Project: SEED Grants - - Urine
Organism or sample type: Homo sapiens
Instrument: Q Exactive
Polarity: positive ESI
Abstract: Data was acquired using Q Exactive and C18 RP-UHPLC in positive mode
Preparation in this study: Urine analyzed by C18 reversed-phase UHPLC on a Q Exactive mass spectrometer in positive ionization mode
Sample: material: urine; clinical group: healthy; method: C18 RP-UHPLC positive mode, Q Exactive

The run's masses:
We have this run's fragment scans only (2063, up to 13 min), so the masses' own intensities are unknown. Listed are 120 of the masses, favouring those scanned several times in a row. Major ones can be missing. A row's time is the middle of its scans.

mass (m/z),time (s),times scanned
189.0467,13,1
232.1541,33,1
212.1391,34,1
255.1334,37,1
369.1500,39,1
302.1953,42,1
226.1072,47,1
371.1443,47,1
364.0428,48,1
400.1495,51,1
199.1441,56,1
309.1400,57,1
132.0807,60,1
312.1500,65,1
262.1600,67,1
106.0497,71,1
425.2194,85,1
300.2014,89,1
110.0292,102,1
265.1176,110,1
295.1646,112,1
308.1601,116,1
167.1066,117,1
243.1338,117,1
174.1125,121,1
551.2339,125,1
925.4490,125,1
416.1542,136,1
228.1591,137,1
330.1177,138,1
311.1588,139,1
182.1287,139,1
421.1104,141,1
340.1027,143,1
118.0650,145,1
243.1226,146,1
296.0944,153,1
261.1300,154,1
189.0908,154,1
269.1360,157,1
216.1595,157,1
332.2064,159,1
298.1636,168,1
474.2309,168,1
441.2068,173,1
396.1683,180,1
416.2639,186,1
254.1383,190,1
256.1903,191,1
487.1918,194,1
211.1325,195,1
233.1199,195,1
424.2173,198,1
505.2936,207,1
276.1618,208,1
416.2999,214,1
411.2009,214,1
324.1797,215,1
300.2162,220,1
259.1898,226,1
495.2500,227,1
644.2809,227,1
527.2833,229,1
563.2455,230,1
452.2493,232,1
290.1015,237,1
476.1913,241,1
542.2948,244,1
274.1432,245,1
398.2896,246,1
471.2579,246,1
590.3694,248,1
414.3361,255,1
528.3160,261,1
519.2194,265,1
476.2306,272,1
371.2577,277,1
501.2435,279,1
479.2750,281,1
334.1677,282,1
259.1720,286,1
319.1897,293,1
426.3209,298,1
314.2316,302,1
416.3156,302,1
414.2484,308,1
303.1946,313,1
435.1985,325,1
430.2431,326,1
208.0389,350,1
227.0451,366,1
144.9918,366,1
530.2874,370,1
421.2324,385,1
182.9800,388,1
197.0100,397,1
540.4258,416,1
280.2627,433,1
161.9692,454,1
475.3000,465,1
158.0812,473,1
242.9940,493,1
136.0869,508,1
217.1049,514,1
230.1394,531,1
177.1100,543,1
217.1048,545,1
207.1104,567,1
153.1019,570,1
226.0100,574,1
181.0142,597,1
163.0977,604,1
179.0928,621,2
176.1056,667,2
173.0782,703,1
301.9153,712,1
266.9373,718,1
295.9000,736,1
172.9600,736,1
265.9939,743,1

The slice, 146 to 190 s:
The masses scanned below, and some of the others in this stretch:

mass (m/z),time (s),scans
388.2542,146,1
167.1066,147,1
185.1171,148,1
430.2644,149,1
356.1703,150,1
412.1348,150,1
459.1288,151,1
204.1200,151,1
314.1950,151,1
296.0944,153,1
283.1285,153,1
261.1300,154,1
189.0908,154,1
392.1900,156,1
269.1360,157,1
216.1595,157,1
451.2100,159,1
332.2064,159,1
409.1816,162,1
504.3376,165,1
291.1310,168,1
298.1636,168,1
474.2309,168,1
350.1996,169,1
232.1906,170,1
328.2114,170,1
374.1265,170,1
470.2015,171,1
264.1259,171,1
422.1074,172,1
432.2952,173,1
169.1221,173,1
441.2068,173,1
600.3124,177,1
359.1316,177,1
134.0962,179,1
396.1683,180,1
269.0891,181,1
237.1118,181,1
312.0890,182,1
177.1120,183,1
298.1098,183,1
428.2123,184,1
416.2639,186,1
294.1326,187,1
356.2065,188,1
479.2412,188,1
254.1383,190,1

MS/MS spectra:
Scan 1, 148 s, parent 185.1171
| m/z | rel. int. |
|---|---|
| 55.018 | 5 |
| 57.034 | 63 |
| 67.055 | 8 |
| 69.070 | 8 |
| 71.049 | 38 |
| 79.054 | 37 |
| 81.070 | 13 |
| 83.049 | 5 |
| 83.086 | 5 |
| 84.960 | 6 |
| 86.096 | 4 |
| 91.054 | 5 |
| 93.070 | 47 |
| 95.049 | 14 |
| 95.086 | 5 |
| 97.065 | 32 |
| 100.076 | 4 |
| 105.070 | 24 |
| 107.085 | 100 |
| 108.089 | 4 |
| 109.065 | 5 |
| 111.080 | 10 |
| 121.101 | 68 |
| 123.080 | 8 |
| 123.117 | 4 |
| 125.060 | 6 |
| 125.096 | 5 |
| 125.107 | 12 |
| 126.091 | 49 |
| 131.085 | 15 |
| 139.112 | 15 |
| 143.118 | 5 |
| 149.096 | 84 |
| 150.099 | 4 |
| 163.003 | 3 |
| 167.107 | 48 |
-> Likely formula C10H16O3 ([M+H]+, ion C10H17O3+). Confidence 0.78.
Peaks: 55.018 C3H3O+; 57.034 C3H5O+; 67.055 C5H7+; 69.070 C5H9+; 71.049 C4H7O+; 79.054 C6H7+; 81.070 C6H9+; 83.049 C5H7O+; 83.086 C6H11+; 91.054 C7H7+; 93.070 C7H9+; 95.049 C6H7O+; 95.086 C7H11+; 97.065 C6H9O+; 105.070 C8H9+; 107.085 C8H11+; 109.065 C7H9O+; 111.080 C7H11O+; 121.101 C9H13+; 123.080 C8H11O+; 125.060 C7H9O2+; 125.096 C8H13O+; 131.085 C10H11+; 139.112 C9H15O+; 149.096 C10H13O+; 167.107 C10H15O2+

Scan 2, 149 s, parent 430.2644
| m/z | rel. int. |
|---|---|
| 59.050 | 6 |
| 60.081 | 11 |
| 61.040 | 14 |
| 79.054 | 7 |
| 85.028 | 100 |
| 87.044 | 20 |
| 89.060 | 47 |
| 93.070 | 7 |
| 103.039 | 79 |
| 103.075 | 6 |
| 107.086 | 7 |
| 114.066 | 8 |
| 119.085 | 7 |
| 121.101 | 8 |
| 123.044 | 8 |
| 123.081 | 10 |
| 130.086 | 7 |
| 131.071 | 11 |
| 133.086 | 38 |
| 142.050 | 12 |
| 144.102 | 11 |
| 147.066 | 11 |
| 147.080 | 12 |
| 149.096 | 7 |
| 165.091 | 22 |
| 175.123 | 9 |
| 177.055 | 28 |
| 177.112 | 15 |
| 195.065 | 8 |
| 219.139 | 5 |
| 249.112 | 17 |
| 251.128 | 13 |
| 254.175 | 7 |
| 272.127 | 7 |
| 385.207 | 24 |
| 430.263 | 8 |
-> Tentatively CCOC(=O)COCCOCCOCCOCCOCCOCCOCCO (C18H36O10, [M+NH4]+). Confidence 0.62. Class: Carboxylic acids and derivatives. This scan alone may not settle the call.
Ranked candidates for C18H36O10 [M+NH4]+: CCOC(=O)COCCOCCOCCOCCOCCOCCOCCO 0.62; COC(=O)CCOCCOCCOCCOCCOCCOCCOCCO 0.05; other 0.33
Peaks: 59.050 C3H7O+; 79.054 C6H7+; 85.028 C4H5O2+; 87.044 C4H7O2+; 89.060 C4H9O2+; 93.070 C7H9+; 103.039 C4H7O3+; 103.075 C5H11O2+; 107.086 C8H11+; 119.085 C9H11+; 121.101 C9H13+; 123.044 C7H7O2+; 123.081 C8H11O+; 131.071 C6H11O3+; 133.086 C6H13O3+; 147.066 C6H11O4+; 147.080 C10H11O+; 149.096 C10H13O+; 165.091 C10H13O2+; 177.055 C10H9O3+; 177.112 C8H17O4+; 195.065 C10H11O4+; 219.139 C14H19O2+; 385.207 C16H33O10+; 430.263 C18H40NO10+ (precursor)

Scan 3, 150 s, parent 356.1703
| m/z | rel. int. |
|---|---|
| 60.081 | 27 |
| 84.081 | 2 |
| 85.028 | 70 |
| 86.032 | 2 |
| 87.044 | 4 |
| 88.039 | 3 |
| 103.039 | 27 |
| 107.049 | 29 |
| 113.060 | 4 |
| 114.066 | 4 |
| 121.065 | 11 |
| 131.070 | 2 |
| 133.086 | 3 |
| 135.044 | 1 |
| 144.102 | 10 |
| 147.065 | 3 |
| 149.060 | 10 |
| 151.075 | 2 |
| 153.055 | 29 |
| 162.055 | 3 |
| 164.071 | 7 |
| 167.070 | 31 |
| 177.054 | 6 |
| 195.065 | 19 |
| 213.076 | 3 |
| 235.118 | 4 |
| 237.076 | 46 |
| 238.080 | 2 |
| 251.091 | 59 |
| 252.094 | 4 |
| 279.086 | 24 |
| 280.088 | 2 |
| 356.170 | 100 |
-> Tentative composition C17H26NO7+. Confidence 0.81.
Peaks: 60.081 C3H10N+; 85.028 C4H5O2+; 87.044 C4H7O2+; 103.039 C4H7O3+; 107.049 C7H7O+; 113.060 C6H9O2+; 121.065 C8H9O+; 144.102 C7H14NO2+; 147.065 C6H11O4+; 149.060 C9H9O2+; 153.055 C8H9O3+; 164.071 C9H10NO2+; 167.070 C9H11O3+; 177.054 C10H9O3+; 195.065 C10H11O4+; 235.118 C10H19O6+; 237.076 C12H13O5+; 251.091 C13H15O5+; 279.086 C14H15O6+; 356.170 C17H26NO7+ (precursor)

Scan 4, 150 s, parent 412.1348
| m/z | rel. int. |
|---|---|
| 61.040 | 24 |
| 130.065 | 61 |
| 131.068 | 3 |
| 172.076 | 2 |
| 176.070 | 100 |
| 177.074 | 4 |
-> Tentative formulas, best first: C17H22N3O9+ 0.87. The first would be C17H21N3O9 as [M+H]+. Under C17H22N3O9+: assigned ions: 176.070 C10H10NO2+, 130.065 C9H8N+. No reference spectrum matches.

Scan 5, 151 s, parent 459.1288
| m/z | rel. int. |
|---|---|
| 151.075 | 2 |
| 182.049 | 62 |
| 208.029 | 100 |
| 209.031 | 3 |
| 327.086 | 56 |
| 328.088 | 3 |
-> Likely CSc1nc(NC(=O)NC(C(=O)O)C(C)O)c2ncn(C3OC(CO)C(O)C3O)c2n1 (C16H22N6O8S, [M+H]+). Confidence 0.74. Class: Purine nucleosides.
Ranked candidates for C16H22N6O8S [M+H]+: CSc1nc(NC(=O)NC(C(=O)O)C(C)O)c2ncn(C3OC(CO)C(O)C3O)c2n1 0.74; other 0.26
Peaks: 182.049 C6H8N5S+; 208.029 C7H6N5OS+; 327.086 C11H15N6O4S+ from *n1cnc2c(NC(=O)NC(C(=O)O)C(C)O)nc(SC)nc21

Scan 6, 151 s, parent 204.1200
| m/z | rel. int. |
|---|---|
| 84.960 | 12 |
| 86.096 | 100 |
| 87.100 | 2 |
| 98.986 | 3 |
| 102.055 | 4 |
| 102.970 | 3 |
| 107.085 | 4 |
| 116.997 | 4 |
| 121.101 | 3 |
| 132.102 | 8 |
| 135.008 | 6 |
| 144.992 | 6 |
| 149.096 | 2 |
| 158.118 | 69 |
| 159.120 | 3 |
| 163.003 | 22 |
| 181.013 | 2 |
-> Low-mass fragments fit 132.102 C6H14NO2+. No formula scored well. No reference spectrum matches.

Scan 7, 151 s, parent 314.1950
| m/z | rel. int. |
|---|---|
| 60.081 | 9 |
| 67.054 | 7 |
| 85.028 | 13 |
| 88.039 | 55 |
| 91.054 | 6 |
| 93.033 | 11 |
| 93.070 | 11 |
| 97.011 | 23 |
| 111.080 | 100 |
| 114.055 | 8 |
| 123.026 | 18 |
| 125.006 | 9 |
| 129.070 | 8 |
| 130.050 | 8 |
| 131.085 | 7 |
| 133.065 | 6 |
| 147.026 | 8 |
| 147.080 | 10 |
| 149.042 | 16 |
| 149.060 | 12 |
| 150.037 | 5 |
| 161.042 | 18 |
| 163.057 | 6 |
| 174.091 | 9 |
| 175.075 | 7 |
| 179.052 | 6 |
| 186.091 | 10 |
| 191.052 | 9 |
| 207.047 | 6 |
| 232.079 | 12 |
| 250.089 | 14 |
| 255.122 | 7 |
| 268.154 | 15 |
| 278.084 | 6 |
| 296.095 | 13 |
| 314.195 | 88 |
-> Neutral losses: C2H6O to 268.154. Low-mass fragments fit 131.085 C10H11+, 130.050 C5H8NO3+, 129.070 C10H9+, 114.055 C5H8NO2+, 111.080 C7H11O+, 93.070 C7H9+, 93.033 C6H5O+, 91.054 C7H7+, 88.039 C3H6NO2+, 85.028 C4H5O2+, 67.054 C5H7+, 60.081 C3H10N+. No formula scored well. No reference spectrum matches.

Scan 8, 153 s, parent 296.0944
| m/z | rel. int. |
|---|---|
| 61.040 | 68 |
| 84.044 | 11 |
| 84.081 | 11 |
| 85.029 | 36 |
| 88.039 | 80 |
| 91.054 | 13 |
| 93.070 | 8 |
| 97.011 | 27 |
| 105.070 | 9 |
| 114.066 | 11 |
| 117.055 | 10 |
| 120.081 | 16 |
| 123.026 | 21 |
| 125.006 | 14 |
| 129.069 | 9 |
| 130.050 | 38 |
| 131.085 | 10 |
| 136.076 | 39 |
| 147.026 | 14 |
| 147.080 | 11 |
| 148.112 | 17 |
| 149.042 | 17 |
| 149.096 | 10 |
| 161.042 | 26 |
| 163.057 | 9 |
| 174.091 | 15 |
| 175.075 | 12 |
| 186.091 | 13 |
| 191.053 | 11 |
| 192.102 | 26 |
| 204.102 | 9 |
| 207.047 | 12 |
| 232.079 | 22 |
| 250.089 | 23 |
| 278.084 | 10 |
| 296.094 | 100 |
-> Tentative composition C14H18NO4S+. Confidence 0.63.
Peaks: 84.044 C4H6NO+; 84.081 C5H10N+; 85.029 C4H5O2+; 88.039 C3H6NO2+; 91.054 C7H7+; 93.070 C7H9+; 97.011 C5H5S+; 105.070 C8H9+; 117.055 C5H9O3+; 120.081 C8H10N+; 123.026 C7H7S+; 125.006 C6H5OS+; 130.050 C5H8NO3+; 131.085 C10H11+; 136.076 C8H10NO+; 147.026 C9H7S+; 147.080 C10H11O+; 148.112 C10H14N+; 149.042 C9H9S+; 149.096 C10H13O+; 161.042 C10H9S+; 163.057 C10H11S+; 174.091 C11H12NO+; 175.075 C11H11O2+; 186.091 C12H12NO+; 191.053 C11H11OS+; 192.102 C11H14NO2+; 204.102 C12H14NO2+; 207.047 C11H11O2S+; 232.079 C13H14NOS+; 250.089 C13H16NO2S+; 278.084 C14H16NO3S+; 296.094 C14H18NO4S+ (precursor)

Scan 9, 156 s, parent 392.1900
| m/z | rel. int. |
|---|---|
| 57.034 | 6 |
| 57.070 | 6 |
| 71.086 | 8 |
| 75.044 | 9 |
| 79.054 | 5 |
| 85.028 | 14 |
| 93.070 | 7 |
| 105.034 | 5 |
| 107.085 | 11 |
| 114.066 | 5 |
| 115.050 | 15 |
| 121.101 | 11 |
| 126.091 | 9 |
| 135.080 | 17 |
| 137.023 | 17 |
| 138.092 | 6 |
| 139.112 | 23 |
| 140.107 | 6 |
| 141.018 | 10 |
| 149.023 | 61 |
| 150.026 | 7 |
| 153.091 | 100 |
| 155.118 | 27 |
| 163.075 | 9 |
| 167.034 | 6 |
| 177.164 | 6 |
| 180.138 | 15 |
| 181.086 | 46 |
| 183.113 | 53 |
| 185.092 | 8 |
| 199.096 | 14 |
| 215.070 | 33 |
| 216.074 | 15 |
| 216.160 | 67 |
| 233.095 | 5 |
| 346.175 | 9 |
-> Neutral losses: C6H8O6 to 216.160. Low-mass fragments fit 155.118 C8H15N2O+, 141.018 C6H5O4+, 140.107 C8H14NO+, 139.112 C9H15O+, 138.092 C8H12NO+, 135.080 C9H11O+, 126.091 C7H12NO+, 121.101 C9H13+, 115.050 C4H7N2O2+, 114.066 C4H8N3O+, 107.085 C8H11+, 93.070 C7H9+, 85.028 C4H5O2+, 79.054 C6H7+, 75.044 C3H7O2+, 71.086 C5H11+, 57.070 C4H9+, 57.034 C3H5O+. No formula scored well. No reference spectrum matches.

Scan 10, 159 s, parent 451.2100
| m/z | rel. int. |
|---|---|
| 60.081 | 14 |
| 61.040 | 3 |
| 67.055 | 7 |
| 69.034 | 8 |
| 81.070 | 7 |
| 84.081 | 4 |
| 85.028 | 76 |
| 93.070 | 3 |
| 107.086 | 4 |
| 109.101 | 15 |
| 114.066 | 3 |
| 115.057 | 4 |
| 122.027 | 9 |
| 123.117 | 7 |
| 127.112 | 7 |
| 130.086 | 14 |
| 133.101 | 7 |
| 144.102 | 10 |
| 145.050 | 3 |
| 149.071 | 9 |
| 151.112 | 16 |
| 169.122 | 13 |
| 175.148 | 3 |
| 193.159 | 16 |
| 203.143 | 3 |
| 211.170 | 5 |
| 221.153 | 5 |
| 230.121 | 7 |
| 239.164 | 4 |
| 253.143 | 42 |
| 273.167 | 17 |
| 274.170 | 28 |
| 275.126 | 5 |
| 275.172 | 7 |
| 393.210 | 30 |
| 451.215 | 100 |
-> Low-mass fragments fit 169.122 C10H17O2+, 151.112 C10H15O+, 144.102 C7H14NO2+, 133.101 C10H13+, 130.086 C6H12NO2+, 127.112 C8H15O+, 123.117 C9H15+, 109.101 C8H13+, 107.086 C8H11+, 85.028 C4H5O2+, 84.081 C5H10N+, 81.070 C6H9+, 69.034 C4H5O+, 67.055 C5H7+, 60.081 C3H10N+. Often a marker: 85.028 (the acylcarnitine marker); isomers are possible. No formula scored well. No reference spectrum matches.

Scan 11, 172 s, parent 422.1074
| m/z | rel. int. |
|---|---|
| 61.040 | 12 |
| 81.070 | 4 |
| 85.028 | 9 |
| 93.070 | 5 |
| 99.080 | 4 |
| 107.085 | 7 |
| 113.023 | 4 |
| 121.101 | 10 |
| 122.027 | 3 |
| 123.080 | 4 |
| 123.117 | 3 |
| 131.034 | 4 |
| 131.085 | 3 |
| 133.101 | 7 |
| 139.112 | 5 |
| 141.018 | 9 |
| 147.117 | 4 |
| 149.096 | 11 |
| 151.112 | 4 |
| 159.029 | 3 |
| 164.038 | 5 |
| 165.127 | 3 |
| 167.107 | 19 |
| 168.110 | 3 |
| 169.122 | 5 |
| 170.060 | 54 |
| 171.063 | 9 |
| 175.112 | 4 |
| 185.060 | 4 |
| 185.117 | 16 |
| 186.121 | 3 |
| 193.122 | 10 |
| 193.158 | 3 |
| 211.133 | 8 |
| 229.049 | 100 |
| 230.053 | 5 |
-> Low-mass fragments fit 149.096 C10H13O+, 133.101 C10H13+, 121.101 C9H13+, 107.085 C8H11+, 85.028 C4H5O2+. Tentative formulas, best first: C20H19ClF2N3O3+ 0.18. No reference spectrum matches.

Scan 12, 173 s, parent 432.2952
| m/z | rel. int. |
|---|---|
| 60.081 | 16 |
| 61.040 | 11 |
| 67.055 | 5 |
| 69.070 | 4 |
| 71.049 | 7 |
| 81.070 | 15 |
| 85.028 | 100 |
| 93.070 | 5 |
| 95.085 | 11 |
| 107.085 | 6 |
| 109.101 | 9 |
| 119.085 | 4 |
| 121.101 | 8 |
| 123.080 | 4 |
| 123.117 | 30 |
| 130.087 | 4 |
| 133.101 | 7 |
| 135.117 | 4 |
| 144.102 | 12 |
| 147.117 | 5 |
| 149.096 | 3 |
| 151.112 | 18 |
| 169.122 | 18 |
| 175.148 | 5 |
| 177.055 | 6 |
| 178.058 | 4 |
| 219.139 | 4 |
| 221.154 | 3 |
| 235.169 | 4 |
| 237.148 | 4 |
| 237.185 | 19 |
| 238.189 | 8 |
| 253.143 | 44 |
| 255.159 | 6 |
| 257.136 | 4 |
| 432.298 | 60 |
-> A weak lead: CAR 15:1;O3, C22H41NO7, [M+H]+. Confidence 0.50.
Peaks: 60.081 C3H10N+; 67.055 C5H7+; 71.049 C4H7O+; 81.070 C6H9+; 85.028 C4H5O2+; 93.070 C7H9+; 95.085 C7H11+; 107.085 C8H11+; 109.101 C8H13+; 121.101 C9H13+; 123.117 C9H15+; 130.087 C6H12NO2+; 133.101 C10H13+; 144.102 C7H14NO2+; 147.117 C11H15+; 151.112 C10H15O+; 169.122 C10H17O2+; 175.148 C13H19+; 177.055 C10H9O3+; 219.139 C14H19O2+; 237.185 C15H25O2+; 255.159 C14H23O4+; 432.298 C22H42NO7+ (precursor)

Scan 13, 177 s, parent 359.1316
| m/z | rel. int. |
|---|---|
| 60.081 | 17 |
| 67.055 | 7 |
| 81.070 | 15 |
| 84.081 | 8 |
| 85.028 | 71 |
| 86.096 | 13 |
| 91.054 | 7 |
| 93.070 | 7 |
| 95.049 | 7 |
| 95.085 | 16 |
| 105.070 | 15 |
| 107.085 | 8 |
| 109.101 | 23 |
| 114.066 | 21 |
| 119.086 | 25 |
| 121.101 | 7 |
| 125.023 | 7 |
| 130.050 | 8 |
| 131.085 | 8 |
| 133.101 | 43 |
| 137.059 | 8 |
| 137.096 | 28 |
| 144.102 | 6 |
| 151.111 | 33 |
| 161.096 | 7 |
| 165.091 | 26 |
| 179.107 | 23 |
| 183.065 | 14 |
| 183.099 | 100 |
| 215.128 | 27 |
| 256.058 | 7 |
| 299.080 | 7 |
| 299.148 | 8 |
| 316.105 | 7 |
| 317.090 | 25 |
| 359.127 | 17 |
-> Neutral losses: C6H8O6 to 183.099. Low-mass fragments fit 151.111 C10H15O+, 144.102 C7H14NO2+, 137.096 C9H13O+, 133.101 C10H13+, 131.085 C10H11+, 130.050 C5H8NO3+, 125.023 C6H5O3+, 121.101 C9H13+, 119.086 C9H11+, 114.066 C4H8N3O+, 109.101 C8H13+, 107.085 C8H11+, 105.070 C8H9+, 95.085 C7H11+, 95.049 C6H7O+, 93.070 C7H9+, 91.054 C7H7+, 86.096 C5H12N+, 85.028 C4H5O2+, 84.081 C5H10N+, 81.070 C6H9+, 67.055 C5H7+, 60.081 C3H10N+. Often a marker: 85.028 (the acylcarnitine marker); isomers are possible. No formula scored well. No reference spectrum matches.

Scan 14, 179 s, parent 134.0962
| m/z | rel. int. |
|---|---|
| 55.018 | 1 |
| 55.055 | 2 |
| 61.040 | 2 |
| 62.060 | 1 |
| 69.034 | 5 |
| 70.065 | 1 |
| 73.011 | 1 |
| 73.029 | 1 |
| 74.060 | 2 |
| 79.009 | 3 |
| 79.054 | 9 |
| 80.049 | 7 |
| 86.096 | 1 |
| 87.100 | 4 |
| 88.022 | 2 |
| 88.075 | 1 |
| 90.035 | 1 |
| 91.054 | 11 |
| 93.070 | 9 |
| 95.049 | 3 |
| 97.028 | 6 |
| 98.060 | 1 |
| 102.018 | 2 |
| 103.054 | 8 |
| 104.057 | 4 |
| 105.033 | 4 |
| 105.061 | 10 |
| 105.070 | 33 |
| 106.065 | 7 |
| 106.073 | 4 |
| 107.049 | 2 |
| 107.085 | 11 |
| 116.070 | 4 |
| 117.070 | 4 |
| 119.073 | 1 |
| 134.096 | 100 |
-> Likely formula C9H11N ([M+H]+, ion C9H12N+). Confidence 0.74.
Ranked candidates for C9H11N [M+H]+: Tetrahydroisoquinoline, c1ccc2c(c1)CCNC2 0.15; nona-3,5,7-trienenitrile, CC=CC=CC=CCC#N 0.07; other 0.78
Peaks: 55.055 C4H7+; 79.054 C6H7+; 80.049 C5H6N+; 91.054 C7H7+; 93.070 C7H9+; 103.054 C8H7+; 105.070 C8H9+; 106.065 C7H8N+; 107.085 C8H11+; 117.070 C9H9+; 134.096 C9H12N+ (precursor)

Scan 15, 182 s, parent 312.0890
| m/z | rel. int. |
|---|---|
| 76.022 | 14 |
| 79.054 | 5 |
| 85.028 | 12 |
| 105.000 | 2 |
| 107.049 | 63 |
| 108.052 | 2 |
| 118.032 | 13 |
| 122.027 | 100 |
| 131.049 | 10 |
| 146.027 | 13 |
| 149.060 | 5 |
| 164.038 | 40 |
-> Tentative formulas, best first: C14H18NO5S+ 0.86. The first would be C14H17NO5S as [M+H]+. Under C14H18NO5S+: fragments: 164.038 C5H10NO3S+, 149.060 C9H9O2+, 146.027 C5H8NO2S+, 131.049 C9H7O+, 122.027 C3H8NO2S+, 118.032 C4H8NOS+, 107.049 C7H7O+, 85.028 C4H5O2+, 79.054 C6H7+, 76.022 C2H6NS+. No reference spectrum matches.

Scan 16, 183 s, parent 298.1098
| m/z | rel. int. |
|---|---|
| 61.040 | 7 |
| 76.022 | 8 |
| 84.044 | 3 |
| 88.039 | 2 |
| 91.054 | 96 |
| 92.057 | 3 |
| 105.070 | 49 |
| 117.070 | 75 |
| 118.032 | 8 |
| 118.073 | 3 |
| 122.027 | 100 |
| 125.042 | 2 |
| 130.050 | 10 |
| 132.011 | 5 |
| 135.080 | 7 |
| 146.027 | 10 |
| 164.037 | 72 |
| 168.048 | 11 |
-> Tentatively CC(=O)NC(CSC(CCO)c1ccccc1)C(=O)O or a related isomer (C14H19NO4S, [M+H]+). Confidence 0.51. Class: Carboxylic acids and derivatives.
Ranked candidates for C14H19NO4S [M+H]+: CC(=O)NC(CSC(CCO)c1ccccc1)C(=O)O 0.39; other 0.61
Peaks: 76.022 C2H6NS+; 91.054 C7H7+; 105.070 C8H9+; 117.070 C9H9+; 118.032 C4H8NOS+; 122.027 C3H8NO2S+; 130.050 C5H8NO3+; 132.011 C4H6NO2S+; 135.080 C9H11O+; 146.027 C5H8NO2S+; 164.037 C5H10NO3S+; 168.048 C8H10NOS+

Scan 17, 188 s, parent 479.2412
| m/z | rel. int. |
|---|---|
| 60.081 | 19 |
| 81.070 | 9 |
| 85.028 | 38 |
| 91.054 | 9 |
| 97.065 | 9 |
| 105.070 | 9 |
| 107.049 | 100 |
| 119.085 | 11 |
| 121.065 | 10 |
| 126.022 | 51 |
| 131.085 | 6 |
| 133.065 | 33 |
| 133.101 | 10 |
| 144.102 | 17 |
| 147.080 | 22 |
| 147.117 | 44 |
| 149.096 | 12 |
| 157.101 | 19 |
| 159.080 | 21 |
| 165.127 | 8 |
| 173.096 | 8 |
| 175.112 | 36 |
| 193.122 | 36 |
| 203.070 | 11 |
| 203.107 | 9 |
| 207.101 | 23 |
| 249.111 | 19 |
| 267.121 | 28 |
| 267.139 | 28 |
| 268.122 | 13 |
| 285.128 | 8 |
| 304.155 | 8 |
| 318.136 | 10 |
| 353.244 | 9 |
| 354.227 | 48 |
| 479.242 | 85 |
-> Low-mass fragments fit 165.127 C11H17O+, 157.101 C12H13+, 149.096 C10H13O+, 147.117 C11H15+, 144.102 C7H14NO2+, 133.101 C10H13+, 131.085 C10H11+, 121.065 C8H9O+, 119.085 C9H11+, 107.049 C7H7O+, 105.070 C8H9+, 97.065 C6H9O+, 91.054 C7H7+, 85.028 C4H5O2+, 81.070 C6H9+, 60.081 C3H10N+. Often a marker: 85.028 (the acylcarnitine marker); isomers are possible. No formula scored well. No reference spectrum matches.

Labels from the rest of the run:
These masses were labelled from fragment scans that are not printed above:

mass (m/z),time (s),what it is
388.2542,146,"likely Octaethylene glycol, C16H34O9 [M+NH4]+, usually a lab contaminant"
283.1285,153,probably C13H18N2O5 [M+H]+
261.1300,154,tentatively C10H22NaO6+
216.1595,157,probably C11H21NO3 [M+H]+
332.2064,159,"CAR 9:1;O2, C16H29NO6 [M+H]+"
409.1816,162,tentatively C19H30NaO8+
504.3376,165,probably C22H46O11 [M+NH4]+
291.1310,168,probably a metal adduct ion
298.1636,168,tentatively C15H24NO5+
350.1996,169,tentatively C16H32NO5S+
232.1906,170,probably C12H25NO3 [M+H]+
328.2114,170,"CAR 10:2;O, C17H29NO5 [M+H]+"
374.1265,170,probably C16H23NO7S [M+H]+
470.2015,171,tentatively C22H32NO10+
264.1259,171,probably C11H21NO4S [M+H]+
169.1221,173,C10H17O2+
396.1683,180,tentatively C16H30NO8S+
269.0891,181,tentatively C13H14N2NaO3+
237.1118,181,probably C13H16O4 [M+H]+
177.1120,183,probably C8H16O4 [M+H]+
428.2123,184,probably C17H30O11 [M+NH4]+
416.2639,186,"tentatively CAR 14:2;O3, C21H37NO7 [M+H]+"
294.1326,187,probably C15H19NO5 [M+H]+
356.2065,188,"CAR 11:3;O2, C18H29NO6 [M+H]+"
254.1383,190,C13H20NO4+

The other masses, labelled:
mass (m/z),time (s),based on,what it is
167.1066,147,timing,probably [M+H-H2O]+ of the molecule that gives 185.1171 (C10H16O3)
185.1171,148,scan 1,probably C10H16O3 [M+H]+
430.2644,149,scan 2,"tentatively CCOC(=O)COCCOCCOCCOCCOCCOCCOCCO, C18H36O10 [M+NH4]+, usually a lab contaminant"
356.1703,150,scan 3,tentatively C17H26NO7+
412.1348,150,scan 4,unlabelled
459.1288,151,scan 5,"likely CSc1nc(NC(=O)NC(C(=O)O)C(C)O)c2ncn(C3OC(CO)C(O)C3O)c2n1, C16H22N6O8S [M+H]+"
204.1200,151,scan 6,unlabelled
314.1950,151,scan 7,unlabelled
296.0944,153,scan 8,tentatively C14H18NO4S+
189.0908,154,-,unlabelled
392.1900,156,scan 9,unlabelled
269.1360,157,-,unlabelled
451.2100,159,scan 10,unlabelled
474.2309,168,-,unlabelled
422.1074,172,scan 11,unlabelled
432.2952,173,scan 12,"tentatively CAR 15:1;O3, C22H41NO7 [M+H]+"
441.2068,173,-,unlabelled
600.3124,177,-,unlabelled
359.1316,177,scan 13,unlabelled
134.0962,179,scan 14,probably C9H11N [M+H]+
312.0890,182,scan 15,unlabelled
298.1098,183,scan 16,"tentatively CC(=O)NC(CSC(CCO)c1ccccc1)C(=O)O or an isomer, C14H19NO4S [M+H]+"
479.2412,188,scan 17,unlabelled

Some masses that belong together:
- At 148 s, 2 masses probably come from one molecule, C10H16O3: 185.1171 [M+H]+ and 167.1066 [M+H-H2O]+.